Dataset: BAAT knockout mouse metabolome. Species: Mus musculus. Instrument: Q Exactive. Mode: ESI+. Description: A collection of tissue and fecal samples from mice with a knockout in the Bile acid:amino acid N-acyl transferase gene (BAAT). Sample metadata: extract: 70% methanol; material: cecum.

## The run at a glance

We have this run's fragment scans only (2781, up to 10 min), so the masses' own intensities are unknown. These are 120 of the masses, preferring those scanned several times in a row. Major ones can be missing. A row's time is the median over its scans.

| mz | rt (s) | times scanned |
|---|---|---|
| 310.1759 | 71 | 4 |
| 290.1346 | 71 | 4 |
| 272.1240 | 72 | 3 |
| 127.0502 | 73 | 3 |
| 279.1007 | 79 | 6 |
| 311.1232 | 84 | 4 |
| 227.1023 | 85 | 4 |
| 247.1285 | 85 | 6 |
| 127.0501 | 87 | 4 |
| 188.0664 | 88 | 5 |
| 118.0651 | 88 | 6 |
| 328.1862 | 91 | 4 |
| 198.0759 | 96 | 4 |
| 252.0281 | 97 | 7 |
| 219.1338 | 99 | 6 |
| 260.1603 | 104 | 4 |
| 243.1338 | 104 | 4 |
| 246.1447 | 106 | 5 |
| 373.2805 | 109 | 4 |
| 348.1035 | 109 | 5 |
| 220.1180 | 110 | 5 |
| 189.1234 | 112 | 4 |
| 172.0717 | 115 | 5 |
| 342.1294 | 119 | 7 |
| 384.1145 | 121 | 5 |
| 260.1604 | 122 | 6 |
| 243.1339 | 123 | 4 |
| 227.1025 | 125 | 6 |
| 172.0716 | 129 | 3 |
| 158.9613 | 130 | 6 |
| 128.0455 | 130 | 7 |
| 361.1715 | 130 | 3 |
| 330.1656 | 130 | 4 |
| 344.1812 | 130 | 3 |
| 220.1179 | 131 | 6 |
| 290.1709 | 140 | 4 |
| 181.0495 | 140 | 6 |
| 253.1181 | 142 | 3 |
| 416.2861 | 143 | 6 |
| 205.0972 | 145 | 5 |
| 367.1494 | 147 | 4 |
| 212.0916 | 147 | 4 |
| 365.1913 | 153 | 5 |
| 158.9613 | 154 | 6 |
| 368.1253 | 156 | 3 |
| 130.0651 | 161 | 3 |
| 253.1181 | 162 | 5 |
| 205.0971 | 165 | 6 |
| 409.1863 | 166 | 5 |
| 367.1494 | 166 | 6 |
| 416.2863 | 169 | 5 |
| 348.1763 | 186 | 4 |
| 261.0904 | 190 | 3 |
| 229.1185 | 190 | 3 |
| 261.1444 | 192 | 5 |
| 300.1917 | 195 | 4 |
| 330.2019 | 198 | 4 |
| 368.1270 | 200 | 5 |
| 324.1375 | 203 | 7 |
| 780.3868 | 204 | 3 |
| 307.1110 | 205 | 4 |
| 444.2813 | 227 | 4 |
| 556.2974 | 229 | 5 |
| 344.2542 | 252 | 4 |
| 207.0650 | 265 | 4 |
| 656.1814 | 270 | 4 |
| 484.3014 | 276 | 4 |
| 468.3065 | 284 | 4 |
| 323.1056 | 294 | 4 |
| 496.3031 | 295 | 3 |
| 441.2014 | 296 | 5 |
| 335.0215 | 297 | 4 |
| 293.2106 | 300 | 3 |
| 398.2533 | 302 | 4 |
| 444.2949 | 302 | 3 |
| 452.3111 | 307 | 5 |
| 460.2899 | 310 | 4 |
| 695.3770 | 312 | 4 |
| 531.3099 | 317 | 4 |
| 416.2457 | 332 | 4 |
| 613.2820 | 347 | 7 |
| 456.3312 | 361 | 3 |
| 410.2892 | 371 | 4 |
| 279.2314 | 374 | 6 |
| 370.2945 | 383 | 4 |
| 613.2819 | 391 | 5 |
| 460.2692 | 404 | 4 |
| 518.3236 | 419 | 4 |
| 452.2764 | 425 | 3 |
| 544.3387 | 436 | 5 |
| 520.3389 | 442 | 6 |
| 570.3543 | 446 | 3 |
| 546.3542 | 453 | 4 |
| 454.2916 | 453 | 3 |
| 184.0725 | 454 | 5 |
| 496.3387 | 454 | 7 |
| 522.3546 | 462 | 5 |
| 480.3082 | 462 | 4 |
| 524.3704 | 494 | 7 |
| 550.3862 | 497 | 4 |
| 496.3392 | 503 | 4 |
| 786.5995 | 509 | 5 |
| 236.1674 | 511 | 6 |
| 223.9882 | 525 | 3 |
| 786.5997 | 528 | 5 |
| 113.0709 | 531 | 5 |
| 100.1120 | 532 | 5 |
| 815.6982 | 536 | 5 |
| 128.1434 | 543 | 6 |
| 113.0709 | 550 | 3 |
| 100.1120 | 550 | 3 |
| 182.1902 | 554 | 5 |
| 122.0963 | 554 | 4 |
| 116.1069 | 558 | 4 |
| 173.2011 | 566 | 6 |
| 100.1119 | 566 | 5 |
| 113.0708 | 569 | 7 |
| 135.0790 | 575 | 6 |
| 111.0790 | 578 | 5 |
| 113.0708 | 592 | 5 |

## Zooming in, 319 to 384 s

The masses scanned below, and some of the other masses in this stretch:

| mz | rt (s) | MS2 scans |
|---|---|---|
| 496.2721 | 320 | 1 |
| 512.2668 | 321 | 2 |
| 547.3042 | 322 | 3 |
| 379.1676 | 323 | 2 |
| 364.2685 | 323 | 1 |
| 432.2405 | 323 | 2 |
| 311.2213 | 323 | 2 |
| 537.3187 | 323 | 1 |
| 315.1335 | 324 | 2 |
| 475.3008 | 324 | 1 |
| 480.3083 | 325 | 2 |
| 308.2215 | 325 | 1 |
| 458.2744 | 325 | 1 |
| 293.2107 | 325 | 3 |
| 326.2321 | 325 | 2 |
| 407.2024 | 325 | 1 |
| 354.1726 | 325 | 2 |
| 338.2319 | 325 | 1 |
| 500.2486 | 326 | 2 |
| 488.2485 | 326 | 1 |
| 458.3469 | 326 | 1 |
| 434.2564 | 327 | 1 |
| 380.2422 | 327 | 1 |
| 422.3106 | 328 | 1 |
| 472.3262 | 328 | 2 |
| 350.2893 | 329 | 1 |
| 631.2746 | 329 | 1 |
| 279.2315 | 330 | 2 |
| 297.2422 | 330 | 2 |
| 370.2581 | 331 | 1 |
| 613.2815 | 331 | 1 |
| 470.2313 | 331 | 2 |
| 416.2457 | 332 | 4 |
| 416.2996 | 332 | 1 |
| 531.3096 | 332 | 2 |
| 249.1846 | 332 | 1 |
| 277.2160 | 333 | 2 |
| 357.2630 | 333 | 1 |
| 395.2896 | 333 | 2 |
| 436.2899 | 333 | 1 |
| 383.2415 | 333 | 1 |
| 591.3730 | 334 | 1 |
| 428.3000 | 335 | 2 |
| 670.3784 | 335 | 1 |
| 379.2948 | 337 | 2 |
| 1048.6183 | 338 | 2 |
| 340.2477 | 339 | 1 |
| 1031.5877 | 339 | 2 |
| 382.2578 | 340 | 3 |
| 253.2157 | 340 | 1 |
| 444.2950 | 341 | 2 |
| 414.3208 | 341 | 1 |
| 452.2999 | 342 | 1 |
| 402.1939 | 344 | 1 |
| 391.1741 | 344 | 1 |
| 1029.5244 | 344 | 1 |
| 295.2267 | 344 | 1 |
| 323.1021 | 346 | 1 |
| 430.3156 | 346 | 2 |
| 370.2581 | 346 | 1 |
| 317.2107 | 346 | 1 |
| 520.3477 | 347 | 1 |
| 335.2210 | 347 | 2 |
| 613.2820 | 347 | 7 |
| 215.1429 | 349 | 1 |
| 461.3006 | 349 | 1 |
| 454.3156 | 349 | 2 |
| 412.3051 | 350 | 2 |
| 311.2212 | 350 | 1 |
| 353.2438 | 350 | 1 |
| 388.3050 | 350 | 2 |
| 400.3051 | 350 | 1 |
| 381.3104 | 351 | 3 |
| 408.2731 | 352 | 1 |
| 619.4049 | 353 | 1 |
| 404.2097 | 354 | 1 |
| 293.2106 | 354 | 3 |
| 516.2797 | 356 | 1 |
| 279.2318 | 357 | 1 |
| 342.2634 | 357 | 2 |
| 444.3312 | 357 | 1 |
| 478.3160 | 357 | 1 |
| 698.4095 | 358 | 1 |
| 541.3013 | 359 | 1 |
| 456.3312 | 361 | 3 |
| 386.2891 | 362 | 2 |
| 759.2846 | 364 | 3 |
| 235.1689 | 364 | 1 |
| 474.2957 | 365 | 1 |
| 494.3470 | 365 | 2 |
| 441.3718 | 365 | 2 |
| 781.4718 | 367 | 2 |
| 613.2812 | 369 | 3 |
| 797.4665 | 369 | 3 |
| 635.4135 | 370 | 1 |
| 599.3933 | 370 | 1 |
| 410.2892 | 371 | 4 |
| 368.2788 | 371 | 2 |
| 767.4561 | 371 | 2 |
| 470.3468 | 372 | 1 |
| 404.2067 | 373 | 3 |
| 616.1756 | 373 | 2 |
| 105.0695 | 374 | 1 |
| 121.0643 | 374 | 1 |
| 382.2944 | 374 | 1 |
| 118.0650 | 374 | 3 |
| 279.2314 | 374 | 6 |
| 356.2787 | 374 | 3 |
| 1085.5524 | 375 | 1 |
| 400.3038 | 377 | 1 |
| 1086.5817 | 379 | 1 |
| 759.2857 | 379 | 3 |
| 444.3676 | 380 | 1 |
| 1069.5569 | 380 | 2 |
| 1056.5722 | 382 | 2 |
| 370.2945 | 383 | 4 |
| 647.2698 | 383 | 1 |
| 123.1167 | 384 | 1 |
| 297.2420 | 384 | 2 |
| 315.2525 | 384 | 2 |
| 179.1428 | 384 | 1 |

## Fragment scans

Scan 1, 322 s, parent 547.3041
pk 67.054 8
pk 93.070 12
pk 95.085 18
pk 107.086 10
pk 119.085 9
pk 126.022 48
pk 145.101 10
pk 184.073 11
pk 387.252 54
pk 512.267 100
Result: The ion is C26H47N2O8S+. Another ion of the same compound would help confirm this. Confidence 0.93.
Annotated peaks: m/z 67.054 C5H7+ | m/z 93.070 C7H9+ | m/z 95.085 C7H11+ | m/z 107.086 C8H11+ | m/z 119.085 C9H11+ | m/z 126.022 C2H8NO3S+ | m/z 145.101 C11H13+ | m/z 387.252 C24H35O4+ | m/z 512.267 C26H42NO7S+ (loss of H2O + NH3)

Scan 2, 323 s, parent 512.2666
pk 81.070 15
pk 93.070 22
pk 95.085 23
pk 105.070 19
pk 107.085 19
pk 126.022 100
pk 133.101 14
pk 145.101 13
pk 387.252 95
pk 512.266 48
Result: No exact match. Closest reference: taurohyocholic acid, CC(CCC(=O)NCCS(=O)(=O)O)C1CCC2C3C(O)C(O)C4CC(O)CCC4(C)C3CCC12C ([M+H-2H2O]+ 480.2778), shifted by +31.9898 (+O2). (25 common, 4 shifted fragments) That gives C26H42NO7S+. The scaffold is a hypothesis.
Annotated peaks: m/z 81.070 C6H9+ | m/z 93.070 C7H9+ | m/z 95.085 C7H11+ | m/z 105.070 C8H9+ | m/z 107.085 C8H11+ | m/z 126.022 C2H8NO3S+ | m/z 133.101 C10H13+ | m/z 145.101 C11H13+ | m/z 387.252 C24H35O4+ (loss of C2H7NO3S) | m/z 512.266 C26H42NO7S+ precursor

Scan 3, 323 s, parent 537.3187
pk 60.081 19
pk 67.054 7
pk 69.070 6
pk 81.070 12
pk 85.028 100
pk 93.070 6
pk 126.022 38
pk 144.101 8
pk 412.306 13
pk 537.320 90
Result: C25H49N2O8S+; most likely C25H48N2O8S as [M+H]+. No structure assigned. Confidence 0.97.
Structure candidates for C25H48N2O8S [M+H]+, most likely first: 21% C[N+](C)(C)CC(CC(=O)[O-])OC(=O)CCCCCCCCCCCCCCC(=O)NCCS(=O)(=O)O (in silico) | 79% not listed
Annotated peaks: m/z 60.081 C3H10N+ | m/z 67.054 C5H7+ | m/z 69.070 C5H9+ | m/z 81.070 C6H9+ | m/z 85.028 C4H5O2+ | m/z 93.070 C7H9+ | m/z 126.022 C2H8NO3S+ | m/z 144.101 C7H14NO2+ | m/z 412.306 C23H42NO5+ (loss of C2H7NO3S) | m/z 537.320 C25H49N2O8S+ precursor

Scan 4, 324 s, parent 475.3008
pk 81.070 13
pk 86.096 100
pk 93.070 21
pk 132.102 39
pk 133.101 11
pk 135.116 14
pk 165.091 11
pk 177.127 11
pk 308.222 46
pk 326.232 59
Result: C23H43N2O8+; most likely C23H39NO8 as [M+NH4]+. No structure assigned. Confidence 0.92.
Structure candidates for C23H39NO8 [M+NH4]+, most likely first: 10% CCC=CCC1C(CC(=O)NC(C(=O)O)C(C)CC)CCC1OC1OCC(O)C(O)C1O (in silico) | 90% not listed
Annotated peaks: m/z 81.070 C6H9+ | m/z 86.096 C5H12N+ | m/z 93.070 C7H9+ | m/z 132.102 C6H14NO2+ | m/z 133.101 C10H13+ | m/z 135.116 C10H15+ | m/z 165.091 C10H13O2+ | m/z 177.127 C12H17O+ | m/z 308.222 C18H30NO3+ (loss of C5H13NO5) | m/z 326.232 C18H32NO4+ (loss of C5H11NO4)

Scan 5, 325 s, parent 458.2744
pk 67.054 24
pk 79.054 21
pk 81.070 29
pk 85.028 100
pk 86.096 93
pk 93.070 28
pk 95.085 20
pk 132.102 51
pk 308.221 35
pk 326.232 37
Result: Elutes with scan 4, and the two masses fit one molecule, C23H39NO8, as [M+NH4]+ there and [M+H]+ here. That would make the ion C23H40NO8+.
Annotated peaks: m/z 67.054 C5H7+ | m/z 79.054 C6H7+ | m/z 81.070 C6H9+ | m/z 85.028 C4H5O2+ | m/z 86.096 C5H12N+ | m/z 93.070 C7H9+ | m/z 95.085 C7H11+ | m/z 132.102 C6H14NO2+ | m/z 308.221 C18H30NO3+ (loss of C5H10O5) | m/z 326.232 C18H32NO4+ (loss of C5H8O4)

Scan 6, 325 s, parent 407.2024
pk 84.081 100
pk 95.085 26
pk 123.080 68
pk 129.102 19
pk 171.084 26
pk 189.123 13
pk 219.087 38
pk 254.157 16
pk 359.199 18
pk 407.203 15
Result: C18H35N2O4S2+; most likely C18H34N2O4S2 as [M+H]+. No structure assigned. Confidence 0.93. Class: Carboxylic acids and derivatives.
Structure candidates for C18H34N2O4S2 [M+H]+, most likely first: 12% CSCCC(CCCCC(=O)NCCCCC(NC(C)=O)C(=O)O)SC (in silico) | 88% not listed
Annotated peaks: m/z 84.081 C5H10N+ | m/z 95.085 C7H11+ | m/z 123.080 C8H11O+ | m/z 129.102 C6H13N2O+ | m/z 171.084 C9H15OS+ | m/z 189.123 C8H17N2O3+ | m/z 219.087 C10H19OS2+ (loss of C8H16N2O3) | m/z 254.157 C14H24NOS+ (loss of C4H11NO3S) | m/z 359.199 C17H31N2O4S+ (loss of CH4S) | m/z 407.203 C18H35N2O4S2+ precursor

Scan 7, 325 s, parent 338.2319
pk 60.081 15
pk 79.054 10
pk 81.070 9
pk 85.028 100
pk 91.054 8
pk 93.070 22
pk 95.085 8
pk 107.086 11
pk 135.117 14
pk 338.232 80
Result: The ion is C19H32NO4+. Confidence 1.00.
Annotated peaks: m/z 60.081 C3H10N+ | m/z 79.054 C6H7+ | m/z 81.070 C6H9+ | m/z 85.028 C4H5O2+ | m/z 91.054 C7H7+ | m/z 93.070 C7H9+ | m/z 95.085 C7H11+ | m/z 107.086 C8H11+ | m/z 135.117 C10H15+ | m/z 338.232 C19H32NO4+ precursor

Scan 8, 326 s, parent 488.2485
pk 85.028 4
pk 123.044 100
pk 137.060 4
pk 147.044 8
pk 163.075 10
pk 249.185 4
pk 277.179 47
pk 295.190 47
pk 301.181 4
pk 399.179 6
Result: C23H38NO10+; most likely C23H34O10 as [M+NH4]+. No structure assigned. Confidence 1.00.
Structure candidates for C23H34O10 [M+NH4]+, most likely first: 11% O=C(O)CCCCCCCCCCc1cc(O)cc(OC2OC(C(=O)O)C(O)C(O)C2O)c1 (in silico) | 89% not listed
Annotated peaks: m/z 85.028 C4H5O2+ | m/z 123.044 C7H7O2+ | m/z 137.060 C8H9O2+ | m/z 147.044 C9H7O2+ | m/z 163.075 C10H11O2+ | m/z 249.185 C16H25O2+ | m/z 277.179 C17H25O3+ | m/z 295.190 C17H27O4+ (loss of C6H11NO6) | m/z 399.179 C23H27O6+

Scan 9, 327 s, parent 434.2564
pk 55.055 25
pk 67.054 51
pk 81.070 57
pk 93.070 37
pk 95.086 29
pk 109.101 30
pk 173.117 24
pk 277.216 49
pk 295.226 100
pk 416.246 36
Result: C21H40NO6S+; most likely C21H39NO6S as [M+H]+. No structure assigned. Confidence 0.76.
Annotated peaks: m/z 55.055 C4H7+ | m/z 67.054 C5H7+ | m/z 81.070 C6H9+ | m/z 93.070 C7H9+ | m/z 95.086 C7H11+ | m/z 109.101 C8H13+ | m/z 173.117 C9H17O3+ | m/z 277.216 C18H29O2+ | m/z 295.226 C18H31O3+ (loss of C3H9NO3S) | m/z 416.246 C21H38NO5S+ (loss of H2O)

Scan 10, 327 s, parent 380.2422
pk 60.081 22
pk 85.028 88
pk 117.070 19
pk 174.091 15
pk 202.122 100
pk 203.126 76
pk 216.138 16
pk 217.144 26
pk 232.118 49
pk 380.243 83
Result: [M+H]+ of CAR 14:4;O, C21H33NO5 (rule-based lipid annotation).
Annotated peaks: m/z 60.081 C3H10N+ | m/z 85.028 C4H5O2+ | m/z 117.070 C9H9+ | m/z 174.091 C11H12NO+ | m/z 202.122 C13H16NO+ (loss of C8H18O4) | m/z 216.138 C14H18NO+ (loss of C7H16O4) | m/z 217.144 C11H21O4+ (loss of C10H13NO) | m/z 232.118 C10H18NO5+ (loss of C11H16) | m/z 380.243 C21H34NO5+ precursor

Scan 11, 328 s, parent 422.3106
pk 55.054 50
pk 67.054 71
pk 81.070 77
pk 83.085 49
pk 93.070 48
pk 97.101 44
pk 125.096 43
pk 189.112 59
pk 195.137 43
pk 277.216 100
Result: The ion is C21H44NO7+. Confidence 0.97.
Annotated peaks: m/z 55.054 C4H7+ | m/z 67.054 C5H7+ | m/z 81.070 C6H9+ | m/z 83.085 C6H11+ | m/z 93.070 C7H9+ | m/z 97.101 C7H13+ | m/z 125.096 C8H13O+ | m/z 189.112 C9H17O4+ | m/z 195.137 C12H19O2+ | m/z 277.216 C18H29O2+

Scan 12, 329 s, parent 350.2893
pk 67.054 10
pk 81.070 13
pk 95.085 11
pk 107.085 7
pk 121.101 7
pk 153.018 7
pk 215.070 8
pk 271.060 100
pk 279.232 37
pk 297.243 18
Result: The ion is C18H40NO5+. This scan alone may not settle the call. Much of the strong signal is not assigned to this ion.

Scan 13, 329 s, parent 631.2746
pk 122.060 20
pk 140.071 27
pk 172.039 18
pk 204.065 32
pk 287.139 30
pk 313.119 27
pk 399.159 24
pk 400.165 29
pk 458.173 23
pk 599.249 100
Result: Tentatively C=CC1=C(C)C(=Cc2[nH]c(C3c4[nH]c(CC5NC(=O)C(C)=C5CCO)c(C)c4C(=O)C3C(=O)OC)c(CCC(=O)O)c2C)NC1=O or a related isomer (C34H38N4O8, [M+H]+). Confidence 0.51. Class: Tetrapyrroles and derivatives.
Structure candidates for C34H38N4O8 [M+H]+, most likely first: 38% C=CC1=C(C)C(=Cc2[nH]c(C3c4[nH]c(CC5NC(=O)C(C)=C5CCO)c(C)c4C(=O)C3C(=O)OC)c(CCC(=O)O)c2C)NC1=O | 6% C=CC1=C(C)C(c2[nH]c(C3c4[nH]c(Cc5[nH]c(C=O)c(C)c5CCO)c(C)c4C(=O)C3C(=O)OC)c(CCC(=O)O)c2C)NC1=O | 56% not listed
Annotated peaks: m/z 122.060 C7H8NO+ | m/z 140.071 C7H10NO2+ | m/z 172.039 C10H6NO2+ | m/z 204.065 C11H10NO3+ | m/z 287.139 C16H19N2O3+ | m/z 313.119 C17H17N2O4+ | m/z 399.159 C26H23O4+ | m/z 400.165 C24H22N3O3+ | m/z 599.249 C33H35N4O7+ (loss of CH4O)

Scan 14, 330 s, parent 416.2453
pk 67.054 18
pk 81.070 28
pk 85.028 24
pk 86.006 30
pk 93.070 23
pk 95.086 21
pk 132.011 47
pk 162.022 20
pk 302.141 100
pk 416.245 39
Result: Ion formula probably C21H38NO5S+. Another ion of the same compound would help confirm this. Confidence 0.87.
Annotated peaks: m/z 67.054 C5H7+ | m/z 81.070 C6H9+ | m/z 85.028 C4H5O2+ | m/z 86.006 C3H4NS+ | m/z 93.070 C7H9+ | m/z 95.086 C7H11+ | m/z 132.011 C4H6NO2S+ | m/z 162.022 C5H8NO3S+ | m/z 302.141 C14H24NO4S+ (loss of C7H14O) | m/z 416.245 C21H38NO5S+ precursor

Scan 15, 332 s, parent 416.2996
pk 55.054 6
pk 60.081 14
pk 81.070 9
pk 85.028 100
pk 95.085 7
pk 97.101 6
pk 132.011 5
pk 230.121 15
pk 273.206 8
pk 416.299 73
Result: Lipid: CAR 15:1;O2 (C22H41NO6, [M+H]+).
Annotated peaks: m/z 55.054 C4H7+ | m/z 60.081 C3H10N+ | m/z 81.070 C6H9+ | m/z 85.028 C4H5O2+ | m/z 95.085 C7H11+ | m/z 97.101 C7H13+ | m/z 273.206 C15H29O4+ (loss of C7H13NO2) | m/z 416.299 C22H42NO6+ precursor

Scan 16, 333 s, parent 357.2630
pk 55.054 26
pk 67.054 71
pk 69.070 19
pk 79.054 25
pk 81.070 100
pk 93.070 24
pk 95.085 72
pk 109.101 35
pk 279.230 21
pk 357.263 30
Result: The ion is C20H37O5+. Confidence 1.00.
Annotated peaks: m/z 55.054 C4H7+ | m/z 67.054 C5H7+ | m/z 69.070 C5H9+ | m/z 79.054 C6H7+ | m/z 81.070 C6H9+ | m/z 93.070 C7H9+ | m/z 95.085 C7H11+ | m/z 109.101 C8H13+ | m/z 357.263 C20H37O5+ precursor

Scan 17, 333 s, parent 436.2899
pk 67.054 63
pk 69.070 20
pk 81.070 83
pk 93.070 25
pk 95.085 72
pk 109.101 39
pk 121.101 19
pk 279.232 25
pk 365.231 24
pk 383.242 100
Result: C21H42NO8+; most likely C21H38O8 as [M+NH4]+. No structure assigned. Confidence 0.92.
Annotated peaks: m/z 67.054 C5H7+ | m/z 69.070 C5H9+ | m/z 81.070 C6H9+ | m/z 93.070 C7H9+ | m/z 95.085 C7H11+ | m/z 109.101 C8H13+ | m/z 121.101 C9H13+ | m/z 279.232 C18H31O2+ | m/z 365.231 C21H33O5+ | m/z 383.242 C21H35O6+ (loss of 2 H2O + NH3)

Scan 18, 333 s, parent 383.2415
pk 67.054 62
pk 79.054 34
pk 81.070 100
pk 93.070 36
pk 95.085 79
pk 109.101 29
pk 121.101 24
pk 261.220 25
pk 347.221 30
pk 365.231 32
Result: Appears at about the same time as scan 17, and together they fit one molecule, C21H38O8, as [M+NH4]+ there and [M+H-2H2O]+ here. So this ion is probably C21H35O6+.
Annotated peaks: m/z 67.054 C5H7+ | m/z 79.054 C6H7+ | m/z 81.070 C6H9+ | m/z 93.070 C7H9+ | m/z 95.085 C7H11+ | m/z 109.101 C8H13+ | m/z 121.101 C9H13+ | m/z 261.220 C18H29O+ (loss of C3H6O5) | m/z 347.221 C21H31O4+ (loss of 2 H2O) | m/z 365.231 C21H33O5+ (loss of H2O)

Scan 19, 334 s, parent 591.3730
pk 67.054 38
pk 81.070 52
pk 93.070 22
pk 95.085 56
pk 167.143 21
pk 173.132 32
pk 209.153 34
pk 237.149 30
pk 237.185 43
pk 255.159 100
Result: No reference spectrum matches. Candidate ion formulas, none certain: C30H55O11+, score 0.78. If right, neutral C30H54O11, [M+H]+. Assuming C30H55O11+: peaks explained: 255.159 C14H23O4+, 237.185 C15H25O2+, 209.153 C13H21O2+, 173.132 C13H17+, 167.143 C11H19O+, 95.085 C7H11+, 93.070 C7H9+, 81.070 C6H9+, 67.054 C5H7+.

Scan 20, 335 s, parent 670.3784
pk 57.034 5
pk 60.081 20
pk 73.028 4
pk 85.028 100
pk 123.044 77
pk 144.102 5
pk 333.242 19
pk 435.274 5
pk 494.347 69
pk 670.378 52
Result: C34H56NO12+; most likely C34H55NO12 as [M+H]+. No structure assigned. Confidence 0.92.
Structure candidates for C34H55NO12 [M+H]+, most likely first: 22% C[N+](C)(C)CC(CC(=O)[O-])OC(=O)CCCCCCCCCCCCCCc1cc(O)cc(OC2OC(C(=O)O)C(O)C(O)C2O)c1 (in silico) | 78% not listed
Annotated peaks: m/z 57.034 C3H5O+ | m/z 60.081 C3H10N+ | m/z 73.028 C3H5O2+ | m/z 85.028 C4H5O2+ | m/z 123.044 C7H7O2+ | m/z 144.102 C7H14NO2+ | m/z 333.242 C21H33O3+ | m/z 435.274 C25H39O6+ | m/z 494.347 C28H48NO6+ (loss of C6H8O6) | m/z 670.378 C34H56NO12+ precursor

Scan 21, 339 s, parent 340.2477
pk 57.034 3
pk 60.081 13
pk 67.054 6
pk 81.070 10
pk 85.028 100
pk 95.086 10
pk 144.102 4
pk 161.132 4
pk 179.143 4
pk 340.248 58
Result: acylcarnitine; CAR 12:2; C19H33NO4; [M+H]+.
Annotated peaks: m/z 60.081 C3H10N+ | m/z 67.054 C5H7+ | m/z 81.070 C6H9+ | m/z 85.028 C4H5O2+ | m/z 95.086 C7H11+ | m/z 161.132 C12H17+ (loss of C7H17NO4) | m/z 340.248 C19H34NO4+ precursor

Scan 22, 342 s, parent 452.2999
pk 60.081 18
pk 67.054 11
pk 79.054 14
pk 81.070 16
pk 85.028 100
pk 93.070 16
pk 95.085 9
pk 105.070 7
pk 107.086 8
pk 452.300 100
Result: Fragments are those of a acylcarnitine. Mass fits CAR 18:4;O2, C25H41NO6, as [M+H]+.
Annotated peaks: m/z 60.081 C3H10N+ | m/z 67.054 C5H7+ | m/z 79.054 C6H7+ | m/z 81.070 C6H9+ | m/z 85.028 C4H5O2+ | m/z 93.070 C7H9+ | m/z 95.085 C7H11+ | m/z 105.070 C8H9+ | m/z 107.086 C8H11+ | m/z 452.300 C25H42NO6+ precursor

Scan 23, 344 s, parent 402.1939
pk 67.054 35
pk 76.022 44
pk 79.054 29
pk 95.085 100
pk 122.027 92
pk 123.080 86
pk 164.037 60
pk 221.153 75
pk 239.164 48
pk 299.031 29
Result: The ion is C19H32NO6S+. Confidence 0.94.
Annotated peaks: m/z 67.054 C5H7+ | m/z 76.022 C2H6NS+ | m/z 79.054 C6H7+ | m/z 95.085 C7H11+ | m/z 122.027 C3H8NO2S+ | m/z 123.080 C8H11O+ | m/z 164.037 C5H10NO3S+ | m/z 221.153 C14H21O2+ (loss of C5H11NO4S) | m/z 239.164 C14H23O3+ (loss of C5H9NO3S)

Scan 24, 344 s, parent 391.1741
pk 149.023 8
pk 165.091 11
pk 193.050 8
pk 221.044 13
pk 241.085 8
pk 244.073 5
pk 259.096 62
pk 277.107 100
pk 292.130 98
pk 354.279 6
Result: C21H27O7+; most likely C21H26O7 as [M+H]+. No structure assigned. Confidence 0.80.
Annotated peaks: m/z 149.023 C8H5O3+ | m/z 165.091 C10H13O2+ | m/z 193.050 C10H9O4+ (loss of C11H18O3) | m/z 221.044 C11H9O5+ (loss of C10H18O2) | m/z 241.085 C15H13O3+ (loss of C6H14O4) | m/z 259.096 C15H15O4+ (loss of C6H12O3) | m/z 277.107 C15H17O5+ (loss of C6H10O2) | m/z 292.130 C16H20O5+•

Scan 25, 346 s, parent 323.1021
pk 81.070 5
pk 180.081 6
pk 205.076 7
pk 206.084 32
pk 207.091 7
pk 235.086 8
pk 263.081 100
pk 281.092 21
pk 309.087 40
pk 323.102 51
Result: Tentatively COC(=O)c1cc2c([nH]c3ccccc32)c(-c2ccc(CO)o2)n1 (C18H14N2O4, [M+H]+). Confidence 0.59.
Structure candidates for C18H14N2O4 [M+H]+, most likely first: 59% COC(=O)c1cc2c([nH]c3ccccc32)c(-c2ccc(CO)o2)n1 | 41% not listed
Annotated peaks: m/z 81.070 C6H9+ | m/z 180.081 C13H10N+ (loss of C5H5NO4) | m/z 205.076 C14H9N2+ (loss of C4H6O4) | m/z 206.084 C14H10N2+• | m/z 207.091 C14H11N2+ (loss of C4H4O4) | m/z 235.086 C15H11N2O+ (loss of C3H4O3) | m/z 263.081 C16H11N2O2+ (loss of C2H4O2) | m/z 281.092 C16H13N2O3+ (loss of C2H2O) | m/z 309.087 C17H13N2O4+ (loss of CH2) | m/z 323.102 C18H15N2O4+ precursor

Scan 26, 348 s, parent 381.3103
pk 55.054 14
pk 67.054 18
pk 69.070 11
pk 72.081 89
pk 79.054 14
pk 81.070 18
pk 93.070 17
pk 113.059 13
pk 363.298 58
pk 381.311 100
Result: C22H41N2O3+; most likely C22H40N2O3 as [M+H]+. No structure assigned. Confidence 0.85.
Structure candidates for C22H40N2O3 [M+H]+, most likely first: 10% CCCCCC(O)C=CC1CCC(=O)C1CCCCC(=O)NCCCCN (in silico) | 90% not listed
Annotated peaks: m/z 55.054 C4H7+ | m/z 67.054 C5H7+ | m/z 69.070 C5H9+ | m/z 72.081 C4H10N+ | m/z 79.054 C6H7+ | m/z 81.070 C6H9+ | m/z 93.070 C7H9+ | m/z 113.059 C6H9O2+ | m/z 381.311 C22H41N2O3+ precursor

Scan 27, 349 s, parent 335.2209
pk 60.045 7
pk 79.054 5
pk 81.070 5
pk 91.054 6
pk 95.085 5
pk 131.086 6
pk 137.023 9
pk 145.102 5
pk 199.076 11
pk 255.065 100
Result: The ion is C20H31O4+. Much of the strong signal is not assigned to this ion.

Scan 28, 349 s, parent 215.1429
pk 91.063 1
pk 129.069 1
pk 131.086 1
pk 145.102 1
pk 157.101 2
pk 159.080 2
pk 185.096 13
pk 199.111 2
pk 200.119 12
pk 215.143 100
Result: The ion is C15H19O+. Confidence 0.99.
Annotated peaks: m/z 129.069 C10H9+ (loss of C5H10O) | m/z 131.086 C10H11+ (loss of C5H8O) | m/z 145.102 C11H13+ (loss of C4H6O) | m/z 157.101 C12H13+ (loss of C3H6O) | m/z 159.080 C11H11O+ (loss of C4H8) | m/z 185.096 C13H13O+ (loss of C2H6) | m/z 199.111 C14H15O+ (loss of CH4) | m/z 200.119 C14H16O+• | m/z 215.143 C15H19O+ precursor

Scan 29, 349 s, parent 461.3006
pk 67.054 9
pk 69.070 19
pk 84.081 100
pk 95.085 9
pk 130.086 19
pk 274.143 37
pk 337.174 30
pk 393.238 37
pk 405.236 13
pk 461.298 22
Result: C26H41N2O5+; most likely C26H40N2O5 as [M+H]+. No structure assigned. Confidence 0.87.
Annotated peaks: m/z 67.054 C5H7+ | m/z 69.070 C5H9+ | m/z 84.081 C5H10N+ | m/z 95.085 C7H11+ | m/z 130.086 C6H12NO2+ | m/z 274.143 C16H20NO3+ (loss of C10H21NO2) | m/z 337.174 C17H25N2O5+ (loss of C9H16) | m/z 393.238 C21H33N2O5+ (loss of C5H8) | m/z 461.298 C26H41N2O5+ precursor

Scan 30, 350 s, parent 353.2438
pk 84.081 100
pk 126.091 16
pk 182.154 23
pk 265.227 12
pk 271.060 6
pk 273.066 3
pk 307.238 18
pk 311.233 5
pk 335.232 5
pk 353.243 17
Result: Ion formula probably C19H33N2O4+. Confidence 0.78.
Annotated peaks: m/z 84.081 C5H10N+ | m/z 126.091 C7H12NO+ | m/z 182.154 C11H20NO+ (loss of C8H13NO3) | m/z 265.227 C16H29N2O+ (loss of C3H4O3) | m/z 307.238 C18H31N2O2+ (loss of CH2O2) | m/z 311.233 C17H31N2O3+ (loss of C2H2O) | m/z 335.232 C19H31N2O3+ (loss of H2O) | m/z 353.243 C19H33N2O4+ precursor

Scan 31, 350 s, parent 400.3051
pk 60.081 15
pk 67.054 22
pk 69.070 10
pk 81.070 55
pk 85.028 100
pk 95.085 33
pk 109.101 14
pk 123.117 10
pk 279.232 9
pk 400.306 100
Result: Level 3: CAR 15:1;O | C22H41NO5 | [M+H]+.
Annotated peaks: m/z 60.081 C3H10N+ | m/z 67.054 C5H7+ | m/z 69.070 C5H9+ | m/z 81.070 C6H9+ | m/z 85.028 C4H5O2+ | m/z 95.085 C7H11+ | m/z 109.101 C8H13+ | m/z 123.117 C9H15+ | m/z 279.232 C18H31O2+ (loss of C4H11NO3) | m/z 400.306 C22H42NO5+ precursor

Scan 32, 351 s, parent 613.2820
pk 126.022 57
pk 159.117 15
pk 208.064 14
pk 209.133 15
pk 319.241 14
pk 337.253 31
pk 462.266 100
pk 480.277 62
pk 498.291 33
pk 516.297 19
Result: The ion is C26H49N2O10S2+. Confidence 0.97.
Annotated peaks: m/z 126.022 C2H8NO3S+ | m/z 159.117 C12H15+ | m/z 208.064 C7H14NO4S+ | m/z 209.133 C16H17+ | m/z 498.291 C23H48NO6S2+ (loss of C3HNO4) | m/z 516.297 C26H46NO7S+ (loss of H3NO3S)

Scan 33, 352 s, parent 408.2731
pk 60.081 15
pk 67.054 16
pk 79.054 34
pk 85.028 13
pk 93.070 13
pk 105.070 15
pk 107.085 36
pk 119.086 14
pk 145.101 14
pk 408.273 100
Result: The ion is C23H38NO5+. Confidence 0.99.
Annotated peaks: m/z 60.081 C3H10N+ | m/z 67.054 C5H7+ | m/z 79.054 C6H7+ | m/z 85.028 C4H5O2+ | m/z 93.070 C7H9+ | m/z 105.070 C8H9+ | m/z 107.085 C8H11+ | m/z 119.086 C9H11+ | m/z 145.101 C11H13+ | m/z 408.273 C23H38NO5+ precursor

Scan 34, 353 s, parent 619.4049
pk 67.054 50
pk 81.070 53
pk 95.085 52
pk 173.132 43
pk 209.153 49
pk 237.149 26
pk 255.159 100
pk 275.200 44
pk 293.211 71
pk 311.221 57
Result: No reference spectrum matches. Candidate ion formulas, none certain: C32H59O11+, score 0.80. If right, neutral C32H58O11, [M+H]+. Assuming C32H59O11+: fragment formulas: 311.221 C18H31O4+, 293.211 C18H29O3+, 275.200 C18H27O2+, 255.159 C14H23O4+, 237.149 C14H21O3+, 209.153 C13H21O2+, 173.132 C13H17+, 95.085 C7H11+, 81.070 C6H9+, 67.054 C5H7+.

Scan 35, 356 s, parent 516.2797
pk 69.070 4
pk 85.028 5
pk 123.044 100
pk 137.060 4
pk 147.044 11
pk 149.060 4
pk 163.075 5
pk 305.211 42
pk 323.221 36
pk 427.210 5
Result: C25H42NO10+; most likely C25H38O10 as [M+NH4]+. No structure assigned. Confidence 0.92.
Annotated peaks: m/z 69.070 C5H9+ | m/z 85.028 C4H5O2+ | m/z 123.044 C7H7O2+ | m/z 137.060 C8H9O2+ | m/z 147.044 C9H7O2+ | m/z 149.060 C9H9O2+ | m/z 163.075 C10H11O2+ | m/z 305.211 C19H29O3+ | m/z 323.221 C19H31O4+ (loss of C6H11NO6) | m/z 427.210 C25H31O6+

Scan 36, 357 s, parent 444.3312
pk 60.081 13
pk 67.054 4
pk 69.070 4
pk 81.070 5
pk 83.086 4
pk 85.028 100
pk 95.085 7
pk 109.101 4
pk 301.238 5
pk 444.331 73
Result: acylcarnitine; CAR 17:1;O2; C24H45NO6; [M+H]+.
Annotated peaks: m/z 60.081 C3H10N+ | m/z 67.054 C5H7+ | m/z 69.070 C5H9+ | m/z 81.070 C6H9+ | m/z 85.028 C4H5O2+ | m/z 95.085 C7H11+ | m/z 301.238 C17H33O4+ (loss of C7H13NO2) | m/z 444.331 C24H46NO6+ precursor

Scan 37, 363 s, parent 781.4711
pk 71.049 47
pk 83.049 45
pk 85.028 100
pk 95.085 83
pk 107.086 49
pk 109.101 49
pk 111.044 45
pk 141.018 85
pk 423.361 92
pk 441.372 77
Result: C42H69O13+; most likely C42H68O13 as [M+H]+. No structure assigned. Confidence 0.90.
Annotated peaks: m/z 71.049 C4H7O+ | m/z 83.049 C5H7O+ | m/z 85.028 C4H5O2+ | m/z 95.085 C7H11+ | m/z 107.086 C8H11+ | m/z 109.101 C8H13+ | m/z 111.044 C6H7O2+ | m/z 141.018 C6H5O4+ | m/z 423.361 C30H47O+ | m/z 441.372 C30H49O2+

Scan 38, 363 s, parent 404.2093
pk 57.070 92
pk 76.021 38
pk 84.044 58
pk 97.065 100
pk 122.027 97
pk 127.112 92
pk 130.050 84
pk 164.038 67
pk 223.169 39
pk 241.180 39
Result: C19H34NO6S+; most likely C19H33NO6S as [M+H]+. No structure assigned. Confidence 0.74.
Annotated peaks: m/z 57.070 C4H9+ | m/z 76.021 C2H6NS+ | m/z 84.044 C4H6NO+ | m/z 97.065 C6H9O+ | m/z 122.027 C3H8NO2S+ | m/z 127.112 C8H15O+ | m/z 130.050 C5H8NO3+ | m/z 164.038 C5H10NO3S+ | m/z 223.169 C14H23O2+ (loss of C5H11NO4S) | m/z 241.180 C14H25O3+ (loss of C5H9NO3S)

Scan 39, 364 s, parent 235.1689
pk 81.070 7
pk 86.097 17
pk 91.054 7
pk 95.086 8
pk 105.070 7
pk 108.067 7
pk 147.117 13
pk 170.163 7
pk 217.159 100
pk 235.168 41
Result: Level 4: C15H23O2+.
Annotated peaks: m/z 81.070 C6H9+ (loss of C9H14O2) | m/z 91.054 C7H7+ (loss of C8H16O2) | m/z 95.086 C7H11+ (loss of C8H12O2) | m/z 105.070 C8H9+ (loss of C7H14O2) | m/z 147.117 C11H15+ (loss of C4H8O2) | m/z 217.159 C15H21O+ (loss of H2O) | m/z 235.168 C15H23O2+ precursor

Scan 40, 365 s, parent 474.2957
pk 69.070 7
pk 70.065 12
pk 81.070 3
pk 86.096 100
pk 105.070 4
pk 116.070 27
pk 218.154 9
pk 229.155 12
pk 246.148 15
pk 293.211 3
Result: C26H40N3O5+; most likely C26H39N3O5 as [M+H]+. No structure assigned. Confidence 0.94. Class: Carboxylic acids and derivatives.
Annotated peaks: m/z 69.070 C5H9+ | m/z 70.065 C4H8N+ | m/z 86.096 C5H12N+ | m/z 116.070 C5H10NO2+ | m/z 218.154 C14H20NO+ | m/z 229.155 C11H21N2O3+ | m/z 246.148 C15H20NO2+

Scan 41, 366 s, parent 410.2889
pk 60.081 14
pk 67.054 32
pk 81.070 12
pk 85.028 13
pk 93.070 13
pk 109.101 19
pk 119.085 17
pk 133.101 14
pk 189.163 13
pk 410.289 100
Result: Fragments are those of a acylcarnitine. Mass fits CAR 16:3;O, C23H39NO5, as [M+H]+.
Annotated peaks: m/z 60.081 C3H10N+ | m/z 67.054 C5H7+ | m/z 81.070 C6H9+ | m/z 85.028 C4H5O2+ | m/z 93.070 C7H9+ | m/z 109.101 C8H13+ | m/z 119.085 C9H11+ | m/z 133.101 C10H13+ | m/z 189.163 C14H21+ | m/z 410.289 C23H40NO5+ precursor

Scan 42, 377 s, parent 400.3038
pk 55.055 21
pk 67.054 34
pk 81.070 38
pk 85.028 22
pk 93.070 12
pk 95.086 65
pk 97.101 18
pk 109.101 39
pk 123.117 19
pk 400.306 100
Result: C22H42NO5+; most likely C22H41NO5 as [M+H]+. No structure assigned. Confidence 0.71.
Annotated peaks: m/z 55.055 C4H7+ | m/z 67.054 C5H7+ | m/z 81.070 C6H9+ | m/z 85.028 C4H5O2+ | m/z 93.070 C7H9+ | m/z 95.086 C7H11+ | m/z 97.101 C7H13+ | m/z 109.101 C8H13+ | m/z 123.117 C9H15+ | m/z 400.306 C22H42NO5+ precursor

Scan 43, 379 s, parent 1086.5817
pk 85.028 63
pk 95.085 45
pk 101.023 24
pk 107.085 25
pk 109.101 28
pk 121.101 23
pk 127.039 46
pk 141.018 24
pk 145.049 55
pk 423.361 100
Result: Tentatively Soyasaponin bg, CC1=C(O)C(=O)CC(OC2CC(C)(C)CC3C4=CCC5C6(C)CCC(OC7OC(C(=O)O)C(O)C(O)C7OC7OC(CO)C(O)C(O)C7OC7OC(C)C(O)C(O)C7O)C(C)(CO)C6CCC5(C)C4(C)CCC23C)O1 or a related isomer (C54H84O21, [M+NH4]+). Another ion of the same compound would help confirm this. Confidence 0.50.
Annotated peaks: m/z 85.028 C4H5O2+ | m/z 95.085 C7H11+ | m/z 101.023 C4H5O3+ | m/z 107.085 C8H11+ | m/z 109.101 C8H13+ | m/z 121.101 C9H13+ | m/z 127.039 C6H7O3+ | m/z 141.018 C6H5O4+ | m/z 145.049 C6H9O4+ | m/z 423.361 C30H47O+

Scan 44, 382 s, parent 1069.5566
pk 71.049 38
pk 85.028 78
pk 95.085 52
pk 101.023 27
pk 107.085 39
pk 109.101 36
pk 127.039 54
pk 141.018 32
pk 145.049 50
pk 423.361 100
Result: Comes out with scan 43, and the two masses fit one molecule, C54H84O21, as [M+NH4]+ there and [M+H]+ here. Soyasaponin bg, CC1=C(O)C(=O)CC(OC2CC(C)(C)CC3C4=CCC5C6(C)CCC(OC7OC(C(=O)O)C(O)C(O)C7OC7OC(CO)C(O)C(O)C7OC7OC(C)C(O)C(O)C7O)C(C)(CO)C6CCC5(C)C4(C)CCC23C)O1 or a close isomer (C54H84O21, [M+H]+). Confidence 0.91.
Structure candidates, most likely first: 22% Soyasaponin bg, CC1=C(O)C(=O)CC(OC2CC(C)(C)CC3C4=CCC5C6(C)CCC(OC7OC(C(=O)O)C(O)C(O)C7OC7OC(CO)C(O)C(O)C7OC7OC(C)C(O)C(O)C7O)C(C)(CO)C6CCC5(C)C4(C)CCC23C)O1 as [M+H]+ | 3% Primulic acid, CC1OC(OC2C(OC3CCC4(C)C(CCC5(C)C4CC=C4C6CC(C)(C)CCC6(CO)C(O)CC45C)C3(C)C)OC(C(=O)O)C(OC3OC(COC4OC(CO)C(O)C(O)C4O)C(O)C(O)C3O)C2O)C(O)C(O)C1O as [M+H-2H2O]+ | 75% not listed
Annotated peaks: m/z 71.049 C4H7O+ | m/z 85.028 C4H5O2+ | m/z 95.085 C7H11+ | m/z 101.023 C4H5O3+ | m/z 107.085 C8H11+ | m/z 109.101 C8H13+ | m/z 127.039 C6H7O3+ | m/z 141.018 C6H5O4+ | m/z 145.049 C6H9O4+ | m/z 423.361 C30H47O+

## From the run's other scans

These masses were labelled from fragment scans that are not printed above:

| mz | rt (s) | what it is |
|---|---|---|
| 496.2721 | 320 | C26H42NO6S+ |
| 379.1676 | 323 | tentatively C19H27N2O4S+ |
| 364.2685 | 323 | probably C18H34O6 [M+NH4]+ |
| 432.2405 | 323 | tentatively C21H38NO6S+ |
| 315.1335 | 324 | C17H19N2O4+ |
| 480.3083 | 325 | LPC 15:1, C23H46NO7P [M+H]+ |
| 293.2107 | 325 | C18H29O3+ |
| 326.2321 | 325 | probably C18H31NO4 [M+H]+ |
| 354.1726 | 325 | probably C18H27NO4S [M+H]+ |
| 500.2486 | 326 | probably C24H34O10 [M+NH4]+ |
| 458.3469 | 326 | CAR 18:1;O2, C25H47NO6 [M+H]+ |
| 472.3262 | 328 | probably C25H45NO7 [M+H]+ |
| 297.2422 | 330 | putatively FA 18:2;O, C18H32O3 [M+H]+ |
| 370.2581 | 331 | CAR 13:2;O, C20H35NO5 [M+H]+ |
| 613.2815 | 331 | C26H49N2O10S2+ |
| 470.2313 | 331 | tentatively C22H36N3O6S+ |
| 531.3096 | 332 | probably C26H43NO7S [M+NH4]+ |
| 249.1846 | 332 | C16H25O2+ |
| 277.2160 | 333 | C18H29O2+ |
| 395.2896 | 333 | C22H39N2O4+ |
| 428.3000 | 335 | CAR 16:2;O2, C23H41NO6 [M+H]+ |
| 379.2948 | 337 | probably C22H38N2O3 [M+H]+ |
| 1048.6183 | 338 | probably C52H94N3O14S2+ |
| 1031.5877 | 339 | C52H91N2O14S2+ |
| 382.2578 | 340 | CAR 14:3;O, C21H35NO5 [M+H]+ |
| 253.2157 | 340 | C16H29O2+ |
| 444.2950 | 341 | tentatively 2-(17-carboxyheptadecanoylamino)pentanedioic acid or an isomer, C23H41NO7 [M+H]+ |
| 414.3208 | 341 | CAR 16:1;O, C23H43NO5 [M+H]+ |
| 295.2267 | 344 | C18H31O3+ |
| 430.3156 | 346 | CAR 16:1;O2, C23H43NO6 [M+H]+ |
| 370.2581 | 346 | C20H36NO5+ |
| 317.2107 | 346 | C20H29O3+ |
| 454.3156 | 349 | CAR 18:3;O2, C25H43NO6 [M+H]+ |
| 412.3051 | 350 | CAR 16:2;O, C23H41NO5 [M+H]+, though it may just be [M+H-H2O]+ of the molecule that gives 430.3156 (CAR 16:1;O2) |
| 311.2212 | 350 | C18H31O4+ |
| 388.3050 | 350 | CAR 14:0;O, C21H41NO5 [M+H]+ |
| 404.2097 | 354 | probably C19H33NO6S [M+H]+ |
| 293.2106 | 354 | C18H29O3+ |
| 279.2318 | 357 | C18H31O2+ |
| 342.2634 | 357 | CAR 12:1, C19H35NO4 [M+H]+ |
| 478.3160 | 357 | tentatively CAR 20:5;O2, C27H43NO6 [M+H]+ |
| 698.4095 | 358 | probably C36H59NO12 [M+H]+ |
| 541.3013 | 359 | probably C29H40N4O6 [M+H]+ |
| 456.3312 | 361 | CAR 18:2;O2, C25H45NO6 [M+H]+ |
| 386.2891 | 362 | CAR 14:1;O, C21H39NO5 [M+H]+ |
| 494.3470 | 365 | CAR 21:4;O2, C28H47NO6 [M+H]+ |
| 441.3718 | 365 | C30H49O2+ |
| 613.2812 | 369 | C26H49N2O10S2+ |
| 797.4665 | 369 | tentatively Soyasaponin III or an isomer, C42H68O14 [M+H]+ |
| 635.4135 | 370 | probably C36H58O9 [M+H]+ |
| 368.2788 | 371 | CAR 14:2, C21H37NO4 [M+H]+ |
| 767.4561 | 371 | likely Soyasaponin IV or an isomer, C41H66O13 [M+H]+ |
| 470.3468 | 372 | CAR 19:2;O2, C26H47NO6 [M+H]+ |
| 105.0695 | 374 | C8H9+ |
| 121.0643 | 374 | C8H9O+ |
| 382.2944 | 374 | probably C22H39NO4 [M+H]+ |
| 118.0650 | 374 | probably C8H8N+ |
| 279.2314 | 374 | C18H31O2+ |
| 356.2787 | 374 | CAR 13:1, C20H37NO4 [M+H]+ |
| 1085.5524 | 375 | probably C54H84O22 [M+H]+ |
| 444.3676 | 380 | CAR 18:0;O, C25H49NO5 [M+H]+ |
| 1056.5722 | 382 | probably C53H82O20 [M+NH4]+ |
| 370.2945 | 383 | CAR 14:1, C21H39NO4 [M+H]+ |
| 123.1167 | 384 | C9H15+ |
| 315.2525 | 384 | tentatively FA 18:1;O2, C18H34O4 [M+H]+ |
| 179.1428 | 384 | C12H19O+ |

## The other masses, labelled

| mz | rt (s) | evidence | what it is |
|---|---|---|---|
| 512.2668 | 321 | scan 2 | C26H42NO7S+ |
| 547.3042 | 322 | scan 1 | probably C26H47N2O8S+ |
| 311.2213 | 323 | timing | probably [M+H-2H2O]+ of the molecule that gives 364.2685 (C18H34O6) |
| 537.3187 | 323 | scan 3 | probably C25H48N2O8S [M+H]+ |
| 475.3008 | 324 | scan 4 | probably C23H39NO8 [M+NH4]+ |
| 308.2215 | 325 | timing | probably [M+H-H2O]+ of the molecule that gives 326.2321 (C18H31NO4) |
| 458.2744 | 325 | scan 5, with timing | probably [M+H]+ of the molecule that gives 475.3008 (C23H39NO8) |
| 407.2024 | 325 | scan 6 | probably C18H34N2O4S2 [M+H]+ |
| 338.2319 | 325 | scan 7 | C19H32NO4+ |
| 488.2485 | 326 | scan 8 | probably C23H34O10 [M+NH4]+ |
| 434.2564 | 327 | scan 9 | probably C21H39NO6S [M+H]+ |
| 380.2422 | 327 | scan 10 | CAR 14:4;O, C21H33NO5 [M+H]+ |
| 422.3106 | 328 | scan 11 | C21H44NO7+ |
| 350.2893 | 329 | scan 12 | probably C18H40NO5+ (the spectrum may be mixed) |
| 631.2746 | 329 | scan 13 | tentatively C=CC1=C(C)C(=Cc2[nH]c(C3c4[nH]c(CC5NC(=O)C(C)=C5CCO)c(C)c4C(=O)C3C(=O)OC)c(CCC(=O)O)c2C)NC1=O or an isomer, C34H38N4O8 [M+H]+ |
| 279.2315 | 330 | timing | probably [M+H-H2O]+ of the molecule that gives 297.2422 (putatively FA 18:2;O) |
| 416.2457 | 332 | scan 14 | tentatively C21H38NO5S+ |
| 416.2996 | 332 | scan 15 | CAR 15:1;O2, C22H41NO6 [M+H]+ |
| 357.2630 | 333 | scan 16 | C20H37O5+ |
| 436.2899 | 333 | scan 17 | probably C21H38O8 [M+NH4]+ |
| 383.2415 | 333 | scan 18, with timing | probably [M+H-2H2O]+ of the molecule that gives 436.2899 (C21H38O8) |
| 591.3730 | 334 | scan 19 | unlabelled |
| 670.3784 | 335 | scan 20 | probably C34H55NO12 [M+H]+ |
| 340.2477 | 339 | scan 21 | CAR 12:2, C19H33NO4 [M+H]+ |
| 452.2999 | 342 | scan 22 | CAR 18:4;O2, C25H41NO6 [M+H]+ |
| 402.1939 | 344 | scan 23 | C19H32NO6S+ |
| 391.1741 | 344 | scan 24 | probably C21H26O7 [M+H]+ |
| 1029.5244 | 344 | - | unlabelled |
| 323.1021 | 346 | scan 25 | tentatively COC(=O)c1cc2c([nH]c3ccccc32)c(-c2ccc(CO)o2)n1, C18H14N2O4 [M+H]+ |
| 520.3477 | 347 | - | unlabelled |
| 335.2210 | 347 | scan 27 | probably C20H31O4+ (the spectrum may be mixed) |
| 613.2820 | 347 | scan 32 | C26H49N2O10S2+ |
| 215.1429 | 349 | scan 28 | C15H19O+ |
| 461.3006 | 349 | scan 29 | probably C26H40N2O5 [M+H]+ |
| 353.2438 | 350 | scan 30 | tentatively C19H33N2O4+ |
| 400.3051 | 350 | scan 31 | CAR 15:1;O, C22H41NO5 [M+H]+ |
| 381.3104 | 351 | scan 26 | probably C22H40N2O3 [M+H]+ |
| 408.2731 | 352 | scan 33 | C23H38NO5+ |
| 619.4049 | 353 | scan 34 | unlabelled |
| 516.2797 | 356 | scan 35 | probably C25H38O10 [M+NH4]+ |
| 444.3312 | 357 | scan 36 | CAR 17:1;O2, C24H45NO6 [M+H]+ |
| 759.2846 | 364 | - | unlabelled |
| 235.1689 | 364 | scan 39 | C15H23O2+ |
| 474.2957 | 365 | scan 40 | probably C26H39N3O5 [M+H]+ |
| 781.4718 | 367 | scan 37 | probably C42H68O13 [M+H]+ |
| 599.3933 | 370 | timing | probably [M+H-2H2O]+ of the molecule that gives 635.4135 (C36H58O9) |
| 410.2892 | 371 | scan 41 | CAR 16:3;O, C23H39NO5 [M+H]+ |
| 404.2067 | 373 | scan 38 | probably C19H33NO6S [M+H]+ |
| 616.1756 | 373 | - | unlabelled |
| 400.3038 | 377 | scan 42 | probably C22H41NO5 [M+H]+ |
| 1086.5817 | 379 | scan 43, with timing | probably [M+NH4]+ of the molecule that gives 1069.5569 (Soyasaponin bg or an isomer) |
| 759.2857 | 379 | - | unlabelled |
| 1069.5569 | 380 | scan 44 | Soyasaponin bg or an isomer, C54H84O21 [M+H]+ |
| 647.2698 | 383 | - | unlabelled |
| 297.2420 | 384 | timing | probably [M+H-H2O]+ of the molecule that gives 315.2525 (tentatively FA 18:1;O2) |

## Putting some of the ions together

- At 323 s, 2 masses probably come from one molecule, C18H34O6: 364.2685 [M+NH4]+ and 311.2213 [M+H-2H2O]+.
- At 324 s, 2 masses probably come from one molecule, C23H39NO8: 475.3008 [M+NH4]+ and 458.2744 [M+H]+.
- At 325 s, 2 masses probably come from one molecule, C18H31NO4: 326.2321 [M+H]+ and 308.2215 [M+H-H2O]+.
- At 330 s, 2 masses probably come from one molecule, putatively FA 18:2;O (C18H32O3): 297.2422 [M+H]+ and 279.2315 [M+H-H2O]+.
- At 333 s, 2 masses probably come from one molecule, C21H38O8: 436.2899 [M+NH4]+ and 383.2415 [M+H-2H2O]+.
- At 370 s, 2 masses probably come from one molecule, C36H58O9: 635.4135 [M+H]+ and 599.3933 [M+H-2H2O]+.
- At 380 s, 2 masses probably come from one molecule, Soyasaponin bg or an isomer (C54H84O21): 1069.5569 [M+H]+ and 1086.5817 [M+NH4]+.
- At 384 s, 2 masses probably come from one molecule, tentatively FA 18:1;O2 (C18H34O4): 315.2525 [M+H]+ and 297.2420 [M+H-H2O]+.